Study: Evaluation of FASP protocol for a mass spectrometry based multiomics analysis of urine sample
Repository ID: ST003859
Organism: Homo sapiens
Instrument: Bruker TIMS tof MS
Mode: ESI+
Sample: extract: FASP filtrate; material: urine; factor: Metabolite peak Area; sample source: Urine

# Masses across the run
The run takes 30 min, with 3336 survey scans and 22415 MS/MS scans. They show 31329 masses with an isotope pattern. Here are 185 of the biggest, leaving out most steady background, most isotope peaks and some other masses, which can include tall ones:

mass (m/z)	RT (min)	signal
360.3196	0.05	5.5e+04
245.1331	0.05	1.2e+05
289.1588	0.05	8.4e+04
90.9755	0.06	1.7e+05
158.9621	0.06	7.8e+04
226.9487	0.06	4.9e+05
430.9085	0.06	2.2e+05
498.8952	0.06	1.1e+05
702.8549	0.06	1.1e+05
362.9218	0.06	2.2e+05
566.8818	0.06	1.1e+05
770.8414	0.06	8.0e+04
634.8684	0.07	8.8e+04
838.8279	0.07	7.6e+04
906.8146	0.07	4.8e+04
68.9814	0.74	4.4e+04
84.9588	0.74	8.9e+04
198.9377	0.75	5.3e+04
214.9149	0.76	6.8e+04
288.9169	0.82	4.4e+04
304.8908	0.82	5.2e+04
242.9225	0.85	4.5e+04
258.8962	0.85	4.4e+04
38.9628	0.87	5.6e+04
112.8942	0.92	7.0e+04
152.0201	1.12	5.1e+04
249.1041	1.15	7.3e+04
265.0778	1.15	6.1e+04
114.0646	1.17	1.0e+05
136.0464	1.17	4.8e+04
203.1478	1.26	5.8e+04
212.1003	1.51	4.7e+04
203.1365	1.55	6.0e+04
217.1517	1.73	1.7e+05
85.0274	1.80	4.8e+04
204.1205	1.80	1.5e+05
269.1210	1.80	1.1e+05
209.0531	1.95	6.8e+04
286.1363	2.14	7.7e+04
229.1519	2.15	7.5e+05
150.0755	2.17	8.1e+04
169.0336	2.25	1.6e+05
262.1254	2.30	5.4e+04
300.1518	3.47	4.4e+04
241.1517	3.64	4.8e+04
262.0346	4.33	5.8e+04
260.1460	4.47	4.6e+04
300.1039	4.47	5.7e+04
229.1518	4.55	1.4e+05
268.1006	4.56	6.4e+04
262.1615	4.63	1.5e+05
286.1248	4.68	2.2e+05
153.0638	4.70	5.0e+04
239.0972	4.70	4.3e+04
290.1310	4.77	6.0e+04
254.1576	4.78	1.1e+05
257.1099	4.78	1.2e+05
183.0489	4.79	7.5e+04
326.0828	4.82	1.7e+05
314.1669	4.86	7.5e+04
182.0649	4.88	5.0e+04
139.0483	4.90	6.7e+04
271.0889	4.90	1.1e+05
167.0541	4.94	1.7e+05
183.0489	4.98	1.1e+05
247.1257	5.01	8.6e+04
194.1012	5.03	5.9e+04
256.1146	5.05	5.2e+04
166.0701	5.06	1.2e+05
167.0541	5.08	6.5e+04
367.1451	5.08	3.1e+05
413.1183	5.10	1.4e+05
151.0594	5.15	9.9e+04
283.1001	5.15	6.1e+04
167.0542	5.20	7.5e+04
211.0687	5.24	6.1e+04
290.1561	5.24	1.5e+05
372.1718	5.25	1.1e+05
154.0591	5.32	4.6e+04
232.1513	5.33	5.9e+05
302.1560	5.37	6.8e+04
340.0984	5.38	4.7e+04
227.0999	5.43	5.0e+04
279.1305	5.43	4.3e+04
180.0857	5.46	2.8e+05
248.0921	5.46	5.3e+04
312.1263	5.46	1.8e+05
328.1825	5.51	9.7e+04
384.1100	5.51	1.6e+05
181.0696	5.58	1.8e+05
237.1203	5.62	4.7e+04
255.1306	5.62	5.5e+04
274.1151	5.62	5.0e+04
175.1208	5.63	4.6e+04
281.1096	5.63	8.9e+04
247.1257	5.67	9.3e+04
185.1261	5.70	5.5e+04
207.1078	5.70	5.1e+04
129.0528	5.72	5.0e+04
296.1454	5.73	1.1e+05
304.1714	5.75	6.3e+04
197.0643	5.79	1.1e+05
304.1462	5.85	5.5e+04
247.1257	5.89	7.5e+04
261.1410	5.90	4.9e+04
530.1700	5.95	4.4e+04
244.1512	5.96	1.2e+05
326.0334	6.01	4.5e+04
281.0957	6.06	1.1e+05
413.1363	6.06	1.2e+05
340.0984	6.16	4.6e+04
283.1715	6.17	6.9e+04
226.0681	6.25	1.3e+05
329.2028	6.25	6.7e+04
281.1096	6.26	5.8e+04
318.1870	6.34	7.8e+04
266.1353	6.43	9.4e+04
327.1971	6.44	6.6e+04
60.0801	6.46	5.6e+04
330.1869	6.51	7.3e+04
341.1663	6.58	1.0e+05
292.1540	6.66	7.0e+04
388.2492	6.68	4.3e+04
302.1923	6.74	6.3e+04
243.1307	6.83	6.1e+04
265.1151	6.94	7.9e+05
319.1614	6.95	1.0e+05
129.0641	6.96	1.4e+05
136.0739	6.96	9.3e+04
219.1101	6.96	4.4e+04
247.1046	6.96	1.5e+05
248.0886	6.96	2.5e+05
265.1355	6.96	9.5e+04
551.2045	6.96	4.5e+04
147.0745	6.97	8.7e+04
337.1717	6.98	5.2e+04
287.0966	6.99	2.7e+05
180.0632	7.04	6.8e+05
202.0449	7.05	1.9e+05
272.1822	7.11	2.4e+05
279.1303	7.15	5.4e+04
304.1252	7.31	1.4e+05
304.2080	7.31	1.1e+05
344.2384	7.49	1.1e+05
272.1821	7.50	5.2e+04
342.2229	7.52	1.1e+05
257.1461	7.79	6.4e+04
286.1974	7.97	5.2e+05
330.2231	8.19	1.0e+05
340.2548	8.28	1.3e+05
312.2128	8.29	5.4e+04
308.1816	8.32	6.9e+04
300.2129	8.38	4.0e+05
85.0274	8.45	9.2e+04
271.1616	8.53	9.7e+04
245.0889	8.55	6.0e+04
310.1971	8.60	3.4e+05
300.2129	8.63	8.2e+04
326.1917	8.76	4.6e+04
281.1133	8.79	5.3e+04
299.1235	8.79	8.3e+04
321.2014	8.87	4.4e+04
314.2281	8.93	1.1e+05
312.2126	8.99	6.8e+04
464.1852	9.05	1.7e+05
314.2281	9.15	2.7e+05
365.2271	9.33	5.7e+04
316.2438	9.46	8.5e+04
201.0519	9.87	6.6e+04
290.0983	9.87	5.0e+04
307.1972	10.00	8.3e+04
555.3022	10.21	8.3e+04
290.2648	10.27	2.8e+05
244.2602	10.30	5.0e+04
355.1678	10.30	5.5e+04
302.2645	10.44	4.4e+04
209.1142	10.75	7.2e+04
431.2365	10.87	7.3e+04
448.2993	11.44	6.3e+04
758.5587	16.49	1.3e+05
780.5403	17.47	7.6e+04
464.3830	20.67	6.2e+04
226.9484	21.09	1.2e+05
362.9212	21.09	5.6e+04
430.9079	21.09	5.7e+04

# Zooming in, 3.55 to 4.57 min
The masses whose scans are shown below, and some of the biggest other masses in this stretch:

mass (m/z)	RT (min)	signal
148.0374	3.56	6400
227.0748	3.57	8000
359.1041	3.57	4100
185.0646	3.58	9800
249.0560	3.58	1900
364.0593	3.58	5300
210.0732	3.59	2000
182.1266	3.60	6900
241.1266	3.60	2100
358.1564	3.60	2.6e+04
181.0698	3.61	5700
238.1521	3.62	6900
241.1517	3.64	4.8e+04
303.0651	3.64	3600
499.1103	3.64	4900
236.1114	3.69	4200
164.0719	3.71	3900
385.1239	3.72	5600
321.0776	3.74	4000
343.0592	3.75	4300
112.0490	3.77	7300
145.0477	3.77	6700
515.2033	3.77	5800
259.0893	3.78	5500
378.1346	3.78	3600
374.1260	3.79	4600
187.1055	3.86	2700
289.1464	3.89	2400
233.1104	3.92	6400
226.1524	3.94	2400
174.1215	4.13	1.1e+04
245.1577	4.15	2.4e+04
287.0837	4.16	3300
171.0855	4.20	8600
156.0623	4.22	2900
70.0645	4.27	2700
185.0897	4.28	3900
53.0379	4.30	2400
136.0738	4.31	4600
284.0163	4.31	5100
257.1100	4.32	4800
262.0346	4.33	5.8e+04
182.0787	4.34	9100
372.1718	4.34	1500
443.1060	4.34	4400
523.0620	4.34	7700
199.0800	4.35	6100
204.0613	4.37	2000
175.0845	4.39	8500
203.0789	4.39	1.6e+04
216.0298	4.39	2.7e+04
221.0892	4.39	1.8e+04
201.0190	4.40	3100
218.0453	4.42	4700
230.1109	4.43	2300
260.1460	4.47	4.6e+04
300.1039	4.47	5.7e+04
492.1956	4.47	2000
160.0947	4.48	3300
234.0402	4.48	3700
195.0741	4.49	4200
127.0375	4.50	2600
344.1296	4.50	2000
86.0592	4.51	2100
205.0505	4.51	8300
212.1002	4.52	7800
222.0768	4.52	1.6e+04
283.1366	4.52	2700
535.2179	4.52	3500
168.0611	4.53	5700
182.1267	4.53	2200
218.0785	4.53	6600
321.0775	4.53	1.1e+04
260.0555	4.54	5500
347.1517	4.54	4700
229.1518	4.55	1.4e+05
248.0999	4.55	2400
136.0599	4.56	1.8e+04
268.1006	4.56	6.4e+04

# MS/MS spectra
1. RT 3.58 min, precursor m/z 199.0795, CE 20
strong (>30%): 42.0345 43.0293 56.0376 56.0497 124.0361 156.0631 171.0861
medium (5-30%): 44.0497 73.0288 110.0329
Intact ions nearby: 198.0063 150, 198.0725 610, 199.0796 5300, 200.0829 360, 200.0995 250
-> C7H11N4O3+; most likely C7H10N4O3 as [M+H]+. No structure assigned. A better scan would help confirm this.
Ranked candidates for C7H10N4O3 [M+H]+: 9% N-(2-amino-4,6-dimethoxypyrimidin-5-yl)formamide, COc1nc(N)nc(OC)c1NC=O | 3% 6-Amino-5-(N-methylformylamino)-1-methyluracil, CN(C=O)c1c(N)n(C)c(=O)[nH]c1=O | 88% something else
Peak assignments: m/z 171.0861 C6H11N4O2+ | m/z 110.0329 C4H4N3O+ | m/z 73.0288 C3H5O2+ | m/z 56.0497 C3H6N+ | m/z 44.0497 C2H6N+ | m/z 42.0345 C2H4N+

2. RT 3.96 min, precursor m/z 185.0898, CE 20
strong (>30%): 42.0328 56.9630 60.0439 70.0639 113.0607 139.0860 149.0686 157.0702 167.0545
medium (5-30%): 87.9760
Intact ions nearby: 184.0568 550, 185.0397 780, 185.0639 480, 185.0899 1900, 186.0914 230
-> Neutral losses: 2 H2O to 149.0686, CH2O2 to 139.0860. Candidate ion formulas, none certain: C8H13N2O3+ 0.77. If right, neutral C8H12N2O3, [M+H]+. If C8H13N2O3+: assigned ions: 149.0686 C8H9N2O+, 139.0860 C7H11N2O+, 113.0607 C6H9O2+, 70.0639 C4H8N+, 60.0439 C2H6NO+, 42.0328 C2H4N+.

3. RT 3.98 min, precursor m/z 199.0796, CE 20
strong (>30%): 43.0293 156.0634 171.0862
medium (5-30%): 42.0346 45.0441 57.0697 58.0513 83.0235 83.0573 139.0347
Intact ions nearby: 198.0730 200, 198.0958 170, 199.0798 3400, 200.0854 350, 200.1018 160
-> C7H11N4O3+; most likely C7H10N4O3 as [M+H]+. No structure assigned.
Ranked candidates for C7H10N4O3 [M+H]+: 10% N-(2-amino-4,6-dimethoxypyrimidin-5-yl)formamide, COc1nc(N)nc(OC)c1NC=O | 3% 6-Amino-5-(N-methylformylamino)-1-methyluracil, CN(C=O)c1c(N)n(C)c(=O)[nH]c1=O | 87% something else
Peak assignments: m/z 171.0862 C6H11N4O2+ | m/z 83.0235 C3H3N2O+ | m/z 57.0697 C4H9+ | m/z 42.0346 C2H4N+

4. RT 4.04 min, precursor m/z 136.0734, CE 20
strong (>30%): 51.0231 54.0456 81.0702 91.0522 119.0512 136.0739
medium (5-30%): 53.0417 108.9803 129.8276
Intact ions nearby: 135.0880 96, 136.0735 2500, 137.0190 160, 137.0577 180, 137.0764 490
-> Ion formula probably C8H10NO+. A better scan would help confirm this.
Peak assignments: m/z 136.0739 precursor | m/z 91.0522 C7H7+ | m/z 81.0702 C6H9+ | m/z 51.0231 C4H3+

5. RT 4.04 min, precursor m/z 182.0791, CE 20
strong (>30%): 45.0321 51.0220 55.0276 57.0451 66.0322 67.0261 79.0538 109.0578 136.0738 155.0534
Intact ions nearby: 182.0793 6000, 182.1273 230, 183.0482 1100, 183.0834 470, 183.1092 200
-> Ion formula probably C9H12NO3+. A better scan would help confirm this.
Peak assignments: m/z 136.0738 C8H10NO+ | m/z 79.0538 C6H7+ | m/z 66.0322 C4H4N+ | m/z 51.0220 C4H3+ | m/z 45.0321 C2H5O+

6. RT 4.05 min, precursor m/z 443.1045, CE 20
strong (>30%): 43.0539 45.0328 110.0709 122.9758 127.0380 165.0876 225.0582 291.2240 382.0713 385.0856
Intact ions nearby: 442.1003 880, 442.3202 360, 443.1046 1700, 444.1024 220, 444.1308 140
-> By mass alone: 45.0328 C2H5O+, 43.0539 C3H7+.

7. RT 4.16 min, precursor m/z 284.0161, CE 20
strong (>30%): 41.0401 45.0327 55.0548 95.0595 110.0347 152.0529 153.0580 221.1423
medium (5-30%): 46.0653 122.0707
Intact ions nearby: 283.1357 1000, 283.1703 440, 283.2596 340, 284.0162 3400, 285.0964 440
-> Tentatively tyrosine O-sulfate, NC(Cc1ccc(OS(=O)(=O)O)cc1)C(=O)O (C9H11NO6S, [M+Na]+). Class: Carboxylic acids and derivatives. Another ion of the same compound would help confirm this.
Peak assignments: m/z 55.0548 C4H7+ | m/z 46.0653 C2H8N+ | m/z 45.0327 C2H5O+ | m/z 41.0401 C3H5+

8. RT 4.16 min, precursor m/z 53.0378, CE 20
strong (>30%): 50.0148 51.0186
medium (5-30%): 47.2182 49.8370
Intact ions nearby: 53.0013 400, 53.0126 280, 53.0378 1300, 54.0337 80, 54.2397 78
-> Composition C4H5+; not identified further. May be an in-source fragment.

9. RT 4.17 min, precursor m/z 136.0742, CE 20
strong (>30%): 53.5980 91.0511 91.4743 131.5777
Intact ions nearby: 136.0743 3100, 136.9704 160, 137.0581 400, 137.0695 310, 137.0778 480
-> Composition C8H10NO+; not identified further. A better scan would help confirm this. Some main peaks are unassigned, so the spectrum may be mixed.

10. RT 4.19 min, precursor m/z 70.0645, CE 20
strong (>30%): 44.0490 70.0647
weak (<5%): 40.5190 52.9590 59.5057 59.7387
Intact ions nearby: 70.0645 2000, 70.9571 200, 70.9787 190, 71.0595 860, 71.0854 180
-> Ion formula probably C4H8N+. A better scan would help confirm this.
Peak assignments: m/z 70.0647 precursor | m/z 44.0490 C2H6N+

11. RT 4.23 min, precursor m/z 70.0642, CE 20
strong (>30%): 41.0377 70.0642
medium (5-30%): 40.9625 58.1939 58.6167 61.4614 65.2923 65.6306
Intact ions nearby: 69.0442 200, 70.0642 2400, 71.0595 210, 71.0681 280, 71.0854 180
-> Ion formula probably C4H8N+. A better scan would help confirm this.

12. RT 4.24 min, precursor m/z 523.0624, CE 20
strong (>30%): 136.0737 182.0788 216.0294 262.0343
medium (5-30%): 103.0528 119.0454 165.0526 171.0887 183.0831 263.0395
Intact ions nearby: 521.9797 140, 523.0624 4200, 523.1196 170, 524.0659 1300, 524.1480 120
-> Elutes with scan 7, and the two masses fit one molecule, C9H11NO6S, as [M+Na]+ there and [2M+H]+ here. So this ion is probably C18H23N2O12S2+.
Peak assignments: m/z 182.0788 C9H12NO3+ | m/z 136.0737 C8H10NO+ | m/z 119.0454 C3H7N2O3+ | m/z 103.0528 C8H7+

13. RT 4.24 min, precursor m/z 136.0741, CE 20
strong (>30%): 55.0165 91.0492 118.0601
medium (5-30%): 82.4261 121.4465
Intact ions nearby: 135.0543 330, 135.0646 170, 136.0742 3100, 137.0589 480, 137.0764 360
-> Ion formula probably C8H10NO+.

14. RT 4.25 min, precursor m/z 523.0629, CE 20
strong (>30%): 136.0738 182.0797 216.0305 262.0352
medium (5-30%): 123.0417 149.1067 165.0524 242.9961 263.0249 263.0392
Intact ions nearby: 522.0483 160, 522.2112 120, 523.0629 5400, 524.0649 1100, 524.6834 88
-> Appears at about the same time as scan 7, and the two masses fit one molecule, C9H11NO6S, as [M+Na]+ there and [2M+H]+ here. So this ion is probably C18H23N2O12S2+.
Peak assignments: m/z 182.0797 C9H12NO3+ | m/z 149.1067 C9H13N2+ | m/z 136.0738 C8H10NO+ | m/z 123.0417 C7H7O2+

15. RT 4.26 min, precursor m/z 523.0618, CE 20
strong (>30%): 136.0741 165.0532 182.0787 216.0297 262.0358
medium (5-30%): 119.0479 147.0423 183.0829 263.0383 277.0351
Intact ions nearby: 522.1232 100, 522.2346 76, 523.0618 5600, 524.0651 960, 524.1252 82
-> Appears at about the same time as scan 7, and together they fit one molecule, C9H11NO6S, as [M+Na]+ there and [2M+H]+ here. That would make the ion C18H23N2O12S2+.
Peak assignments: m/z 182.0787 C9H12NO3+ | m/z 165.0532 C9H9O3+ | m/z 147.0423 C9H7O2+ | m/z 136.0741 C8H10NO+ | m/z 119.0479 C8H7O+

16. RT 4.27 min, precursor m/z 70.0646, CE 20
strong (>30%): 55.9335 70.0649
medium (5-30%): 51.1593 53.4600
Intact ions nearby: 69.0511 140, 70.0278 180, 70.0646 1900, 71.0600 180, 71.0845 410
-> Ion formula probably C4H8N+. A better scan would help confirm this.

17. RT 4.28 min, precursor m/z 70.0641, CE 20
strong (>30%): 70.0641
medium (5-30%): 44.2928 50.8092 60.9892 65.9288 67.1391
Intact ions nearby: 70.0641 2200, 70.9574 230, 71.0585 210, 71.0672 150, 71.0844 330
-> Ion formula probably C4H8N+. A better scan would help confirm this.

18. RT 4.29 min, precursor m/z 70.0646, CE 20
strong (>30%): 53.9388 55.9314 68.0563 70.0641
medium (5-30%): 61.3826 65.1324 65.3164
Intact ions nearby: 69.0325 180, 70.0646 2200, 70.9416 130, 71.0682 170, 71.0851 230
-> Ion formula probably C4H8N+. A better scan would help confirm this. Some main peaks are unassigned, so the spectrum may be mixed.

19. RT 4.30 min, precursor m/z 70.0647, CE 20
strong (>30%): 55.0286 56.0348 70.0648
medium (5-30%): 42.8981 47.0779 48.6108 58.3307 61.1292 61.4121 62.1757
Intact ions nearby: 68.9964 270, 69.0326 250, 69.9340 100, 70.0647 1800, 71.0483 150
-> Ion formula probably C4H8N+. A better scan would help confirm this. Some main peaks are unassigned, so the spectrum may be mixed.

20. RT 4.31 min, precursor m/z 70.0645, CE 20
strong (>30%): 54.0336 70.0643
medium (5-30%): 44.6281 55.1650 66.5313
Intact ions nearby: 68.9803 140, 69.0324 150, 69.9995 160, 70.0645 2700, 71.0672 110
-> C4H8N+; most likely C4H7N as [M+H]+. No structure assigned. A better scan would help confirm this.
Ranked candidates for C4H7N [M+H]+: 31% 1-Pyrroline, C1=NCCC1 | 14% Butyronitrile, CCCC#N | 55% something else
Peak assignments: m/z 70.0643 precursor | m/z 54.0336 C3H4N+

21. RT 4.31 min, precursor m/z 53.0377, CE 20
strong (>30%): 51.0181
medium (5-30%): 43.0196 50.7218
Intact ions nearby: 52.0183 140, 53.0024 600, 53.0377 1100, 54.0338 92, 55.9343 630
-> Composition C4H5+; not identified further. May be an in-source fragment.

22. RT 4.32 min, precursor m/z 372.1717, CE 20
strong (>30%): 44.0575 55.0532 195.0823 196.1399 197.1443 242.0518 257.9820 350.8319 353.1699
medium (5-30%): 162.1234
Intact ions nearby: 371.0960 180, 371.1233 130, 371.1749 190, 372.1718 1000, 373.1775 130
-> Neutral losses: C6H8O6 to 196.1399. By mass alone: 55.0532 C4H7+.

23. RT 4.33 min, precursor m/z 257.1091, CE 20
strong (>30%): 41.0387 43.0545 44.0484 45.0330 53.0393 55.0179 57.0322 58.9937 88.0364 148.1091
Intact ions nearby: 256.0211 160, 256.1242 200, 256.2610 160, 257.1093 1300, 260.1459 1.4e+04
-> By mass alone: 57.0322 C3H5O+, 55.0179 C3H3O+, 53.0393 C4H5+, 45.0330 C2H5O+, 44.0484 C2H6N+, 43.0545 C3H7+, 41.0387 C3H5+.

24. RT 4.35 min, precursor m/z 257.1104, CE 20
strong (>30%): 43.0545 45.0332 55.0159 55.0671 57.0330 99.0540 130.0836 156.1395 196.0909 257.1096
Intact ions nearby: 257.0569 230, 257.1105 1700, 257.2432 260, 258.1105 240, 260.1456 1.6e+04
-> Candidate ion formulas, none certain: C11H17N2O5+ 0.60. If right, neutral C11H16N2O5, [M+H]+. If C11H17N2O5+: assigned ions: 99.0540 C4H7N2O+, 57.0330 C3H5O+, 55.0159 C3H3O+, 45.0332 C2H5O+, 43.0545 C3H7+.

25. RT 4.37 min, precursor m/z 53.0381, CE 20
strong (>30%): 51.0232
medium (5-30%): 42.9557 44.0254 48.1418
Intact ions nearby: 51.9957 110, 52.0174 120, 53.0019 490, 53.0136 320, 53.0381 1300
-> Ion formula probably C4H5+.

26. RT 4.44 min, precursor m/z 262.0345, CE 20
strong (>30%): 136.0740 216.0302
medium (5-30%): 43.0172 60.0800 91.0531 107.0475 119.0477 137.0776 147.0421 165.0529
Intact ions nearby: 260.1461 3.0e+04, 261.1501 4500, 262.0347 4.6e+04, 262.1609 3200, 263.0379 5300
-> This mass peaks at the same time as that of scan 7, and together they fit one molecule, C9H11NO6S, as [M+Na]+ there and [M+H]+ here. [M+H]+ of C9H11NO6S, probably tyrosine O-sulfate, NC(Cc1ccc(OS(=O)(=O)O)cc1)C(=O)O.
Ranked candidates for C9H11NO6S [M+H]+: 75% tyrosine O-sulfate, NC(Cc1ccc(OS(=O)(=O)O)cc1)C(=O)O | 25% something else
Peak assignments: m/z 216.0302 C8H10NO4S+ | m/z 165.0529 C9H9O3+ | m/z 136.0740 C8H10NO+ tyrosine immonium | m/z 119.0477 C8H7O+ | m/z 107.0475 C7H7O+ hydroxybenzyl | m/z 91.0531 C7H7+ benzyl/tropylium | m/z 43.0172 C2H3O+

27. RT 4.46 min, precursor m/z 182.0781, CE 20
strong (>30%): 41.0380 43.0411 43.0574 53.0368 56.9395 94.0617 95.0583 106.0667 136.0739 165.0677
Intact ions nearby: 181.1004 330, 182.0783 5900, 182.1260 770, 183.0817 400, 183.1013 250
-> Composition C9H12NO3+; not identified further. A better scan would help confirm this.
Ranked candidates for C9H11NO3 [M+H]+: 21% Tyrosine, NC(Cc1ccc(O)cc1)C(=O)O | 79% something else
Peak assignments: m/z 136.0739 C8H10NO+ | m/z 53.0368 C4H5+ | m/z 41.0380 C3H5+

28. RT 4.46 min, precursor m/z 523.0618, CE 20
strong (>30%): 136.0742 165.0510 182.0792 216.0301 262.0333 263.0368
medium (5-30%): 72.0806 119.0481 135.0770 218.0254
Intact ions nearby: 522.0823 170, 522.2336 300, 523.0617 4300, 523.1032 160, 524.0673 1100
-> Comes out with scan 26, and the two masses fit one molecule, C9H11NO6S, as [M+H]+ there and [2M+H]+ here. So this ion is probably C18H23N2O12S2+.
Peak assignments: m/z 218.0254 C11H8NO2S+ | m/z 182.0792 C9H12NO3+ | m/z 136.0742 C8H10NO+ | m/z 135.0770 C4H11N2O3+ | m/z 119.0481 C8H7O+ | m/z 72.0806 C4H10N+

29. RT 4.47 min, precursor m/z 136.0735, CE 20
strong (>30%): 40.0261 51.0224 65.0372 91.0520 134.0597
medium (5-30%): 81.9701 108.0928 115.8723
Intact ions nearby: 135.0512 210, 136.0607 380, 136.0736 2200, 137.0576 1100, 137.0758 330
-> Comes out with scan 26, which has this ion among its fragments, so it may be a piece broken off in the ion source. Without that clue: Composition C8H10NO+; not identified further.
Peak assignments: m/z 91.0520 C7H7+ | m/z 65.0372 C5H5+ | m/z 51.0224 C4H3+

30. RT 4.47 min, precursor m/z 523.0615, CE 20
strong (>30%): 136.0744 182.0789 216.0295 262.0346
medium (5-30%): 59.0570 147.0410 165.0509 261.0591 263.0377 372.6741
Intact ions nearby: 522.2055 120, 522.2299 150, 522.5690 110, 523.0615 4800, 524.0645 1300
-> Comes out with scan 26, and together they fit one molecule, C9H11NO6S, as [M+H]+ there and [2M+H]+ here. The ion is then C18H23N2O12S2+.
Peak assignments: m/z 182.0789 C9H12NO3+ | m/z 147.0410 C4H7N2O4+ | m/z 136.0744 C8H10NO+

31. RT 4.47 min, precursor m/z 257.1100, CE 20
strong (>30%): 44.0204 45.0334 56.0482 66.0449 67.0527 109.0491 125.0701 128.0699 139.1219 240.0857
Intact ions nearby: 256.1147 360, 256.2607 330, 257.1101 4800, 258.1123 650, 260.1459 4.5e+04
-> Ion formula probably C11H17N2O5+. A better scan would help confirm this.
Ranked candidates for C11H16N2O5 [M+H]+: 28% 1-(beta-Ribofuranosyl)-1,4-dihydronicotinamide, NC(=O)C1=CN(C2OC(CO)C(O)C2O)C=CC1 | 7% NC(=O)C1=CN(C2OC(CO)C(O)C2O)CC=C1 | 4% NC(=O)C1=CC=CN(C2OC(CO)C(O)C2O)C1 | 61% something else
Peak assignments: m/z 240.0857 C11H14NO5+ | m/z 139.1219 C8H15N2+ | m/z 128.0699 C6H10NO2+ | m/z 125.0701 C6H9N2O+ | m/z 109.0491 C3H9O4+ | m/z 67.0527 C5H7+ | m/z 56.0482 C3H6N+ | m/z 45.0334 C2H5O+

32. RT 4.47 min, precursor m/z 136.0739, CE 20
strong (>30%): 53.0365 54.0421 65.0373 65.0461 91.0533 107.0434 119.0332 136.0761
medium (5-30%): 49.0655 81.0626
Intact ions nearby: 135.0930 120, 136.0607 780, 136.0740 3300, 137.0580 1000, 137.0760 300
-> Appears at about the same time as scan 26, whose fragments include this mass, so it may be a piece formed before the scan. Without that clue: Ion formula probably C8H10NO+.

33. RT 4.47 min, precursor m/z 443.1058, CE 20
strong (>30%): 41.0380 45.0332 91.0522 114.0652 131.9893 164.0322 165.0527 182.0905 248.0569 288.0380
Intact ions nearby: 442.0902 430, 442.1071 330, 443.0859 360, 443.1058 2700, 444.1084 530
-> By mass alone: 45.0332 C2H5O+, 41.0380 C3H5+.

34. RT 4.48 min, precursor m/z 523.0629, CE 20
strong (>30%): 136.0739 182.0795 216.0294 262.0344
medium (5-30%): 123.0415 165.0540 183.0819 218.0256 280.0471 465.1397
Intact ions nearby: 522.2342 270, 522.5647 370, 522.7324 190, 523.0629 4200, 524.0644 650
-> Appears at about the same time as scan 26, and the two masses fit one molecule, C9H11NO6S, as [M+H]+ there and [2M+H]+ here. The ion is then C18H23N2O12S2+.
Peak assignments: m/z 218.0256 C11H8NO2S+ | m/z 183.0819 C10H15OS+ | m/z 182.0795 C9H12NO3+ | m/z 165.0540 C9H9O3+ | m/z 136.0739 C8H10NO+

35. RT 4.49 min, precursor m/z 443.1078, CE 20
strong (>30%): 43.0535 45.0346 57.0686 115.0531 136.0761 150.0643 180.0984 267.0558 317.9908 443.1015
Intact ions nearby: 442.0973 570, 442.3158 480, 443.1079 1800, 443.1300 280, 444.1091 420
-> By mass alone: 57.0686 C4H9+, 45.0346 C2H5O+, 43.0535 C3H7+. Candidate ion formulas, none certain: C18H23N2O9S+ 0.10.

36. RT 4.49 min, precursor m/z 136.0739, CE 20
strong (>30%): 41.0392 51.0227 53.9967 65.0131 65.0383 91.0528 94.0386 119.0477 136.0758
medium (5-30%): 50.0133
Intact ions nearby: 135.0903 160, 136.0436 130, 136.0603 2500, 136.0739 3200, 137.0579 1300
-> Elutes with scan 26, which has this ion among its fragments, so it may be a piece broken off in the ion source. Going by this scan only: Ion formula probably C8H10NO+.
Peak assignments: m/z 136.0758 precursor | m/z 119.0477 C8H7O+ | m/z 91.0528 C7H7+ | m/z 65.0383 C5H5+ | m/z 53.9967 C2NO+ | m/z 51.0227 C4H3+ | m/z 41.0392 C3H5+

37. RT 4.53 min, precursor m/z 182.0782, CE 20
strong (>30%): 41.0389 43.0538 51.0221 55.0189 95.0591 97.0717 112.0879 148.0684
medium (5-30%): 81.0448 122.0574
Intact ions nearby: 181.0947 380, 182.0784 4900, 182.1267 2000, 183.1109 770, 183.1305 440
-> Composition C9H12NO3+; not identified further. A better scan would help confirm this.
Ranked candidates for C9H11NO3 [M+H]+: 21% Tyrosine, NC(Cc1ccc(O)cc1)C(=O)O | 79% something else
Peak assignments: m/z 55.0189 C3H3O+ | m/z 51.0221 C4H3+ | m/z 43.0538 C3H7+ | m/z 41.0389 C3H5+

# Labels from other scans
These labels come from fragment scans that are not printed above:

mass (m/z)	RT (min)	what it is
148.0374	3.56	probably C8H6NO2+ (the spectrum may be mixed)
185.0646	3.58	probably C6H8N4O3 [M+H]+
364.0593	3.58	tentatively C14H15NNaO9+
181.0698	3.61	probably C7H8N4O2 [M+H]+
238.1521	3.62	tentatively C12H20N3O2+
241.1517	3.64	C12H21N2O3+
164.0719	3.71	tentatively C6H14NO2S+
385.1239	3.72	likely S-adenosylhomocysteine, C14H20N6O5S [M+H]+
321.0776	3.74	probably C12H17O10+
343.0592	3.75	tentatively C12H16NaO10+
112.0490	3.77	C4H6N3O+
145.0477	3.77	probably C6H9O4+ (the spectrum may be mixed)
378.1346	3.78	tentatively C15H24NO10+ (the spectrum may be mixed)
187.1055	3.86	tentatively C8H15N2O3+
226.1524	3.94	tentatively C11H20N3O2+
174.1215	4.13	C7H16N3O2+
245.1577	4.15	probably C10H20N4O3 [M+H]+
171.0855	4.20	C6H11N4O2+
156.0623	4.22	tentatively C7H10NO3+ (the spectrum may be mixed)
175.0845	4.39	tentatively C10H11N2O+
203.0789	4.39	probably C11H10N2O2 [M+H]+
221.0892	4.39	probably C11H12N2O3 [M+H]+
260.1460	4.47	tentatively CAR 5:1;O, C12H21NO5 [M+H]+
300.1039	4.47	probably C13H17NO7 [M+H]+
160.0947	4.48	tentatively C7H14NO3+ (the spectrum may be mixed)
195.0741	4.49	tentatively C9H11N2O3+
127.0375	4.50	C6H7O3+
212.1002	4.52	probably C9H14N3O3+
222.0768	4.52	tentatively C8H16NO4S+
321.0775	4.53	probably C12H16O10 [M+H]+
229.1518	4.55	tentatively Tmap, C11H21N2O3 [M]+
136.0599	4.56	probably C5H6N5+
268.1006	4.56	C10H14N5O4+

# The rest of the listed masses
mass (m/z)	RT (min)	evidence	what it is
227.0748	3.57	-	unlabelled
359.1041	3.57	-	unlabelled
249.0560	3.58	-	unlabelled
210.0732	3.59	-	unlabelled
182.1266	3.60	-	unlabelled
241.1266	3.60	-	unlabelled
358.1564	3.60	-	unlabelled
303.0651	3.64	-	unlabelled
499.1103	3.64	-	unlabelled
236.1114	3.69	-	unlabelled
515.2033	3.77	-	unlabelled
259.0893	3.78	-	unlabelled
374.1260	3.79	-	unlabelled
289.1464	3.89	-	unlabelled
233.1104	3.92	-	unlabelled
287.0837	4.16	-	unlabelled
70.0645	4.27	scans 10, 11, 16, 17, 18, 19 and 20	probably C4H7N [M+H]+
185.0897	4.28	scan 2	unlabelled
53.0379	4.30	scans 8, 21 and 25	probably C4H5+
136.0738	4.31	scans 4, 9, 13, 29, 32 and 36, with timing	C8H10NO+, probably an in-source fragment of the molecule that gives 262.0346 (likely tyrosine O-sulfate)
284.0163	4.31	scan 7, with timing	probably [M+Na]+ of the molecule that gives 262.0346 (likely tyrosine O-sulfate)
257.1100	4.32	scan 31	tentatively C11H17N2O5+
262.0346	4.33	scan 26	likely tyrosine O-sulfate, C9H11NO6S [M+H]+
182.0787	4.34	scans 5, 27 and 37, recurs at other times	tentatively C9H12NO3+ (perhaps background, or a peak's tail)
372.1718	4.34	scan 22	unlabelled
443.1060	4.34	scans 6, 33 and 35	unlabelled
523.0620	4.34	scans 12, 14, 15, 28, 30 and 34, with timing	probably [2M+H]+ of the molecule that gives 262.0346 (likely tyrosine O-sulfate)
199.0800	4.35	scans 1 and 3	probably C7H10N4O3 [M+H]+
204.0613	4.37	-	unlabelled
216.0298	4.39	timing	probably an in-source fragment of the molecule that gives 262.0346 (likely tyrosine O-sulfate)
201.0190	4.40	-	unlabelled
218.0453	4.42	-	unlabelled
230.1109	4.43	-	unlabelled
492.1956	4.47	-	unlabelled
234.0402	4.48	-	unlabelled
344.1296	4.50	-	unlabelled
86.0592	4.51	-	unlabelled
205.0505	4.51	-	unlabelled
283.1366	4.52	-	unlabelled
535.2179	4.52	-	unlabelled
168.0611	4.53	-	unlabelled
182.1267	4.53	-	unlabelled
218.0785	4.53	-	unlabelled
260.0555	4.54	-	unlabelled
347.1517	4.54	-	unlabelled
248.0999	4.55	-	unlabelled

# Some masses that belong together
- At 4.33 min, 5 masses probably come from one molecule, likely tyrosine O-sulfate (C9H11NO6S): 262.0346 [M+H]+, 284.0163 [M+Na]+, 523.0620 [2M+H]+, 136.0738 fragment and 216.0298 fragment.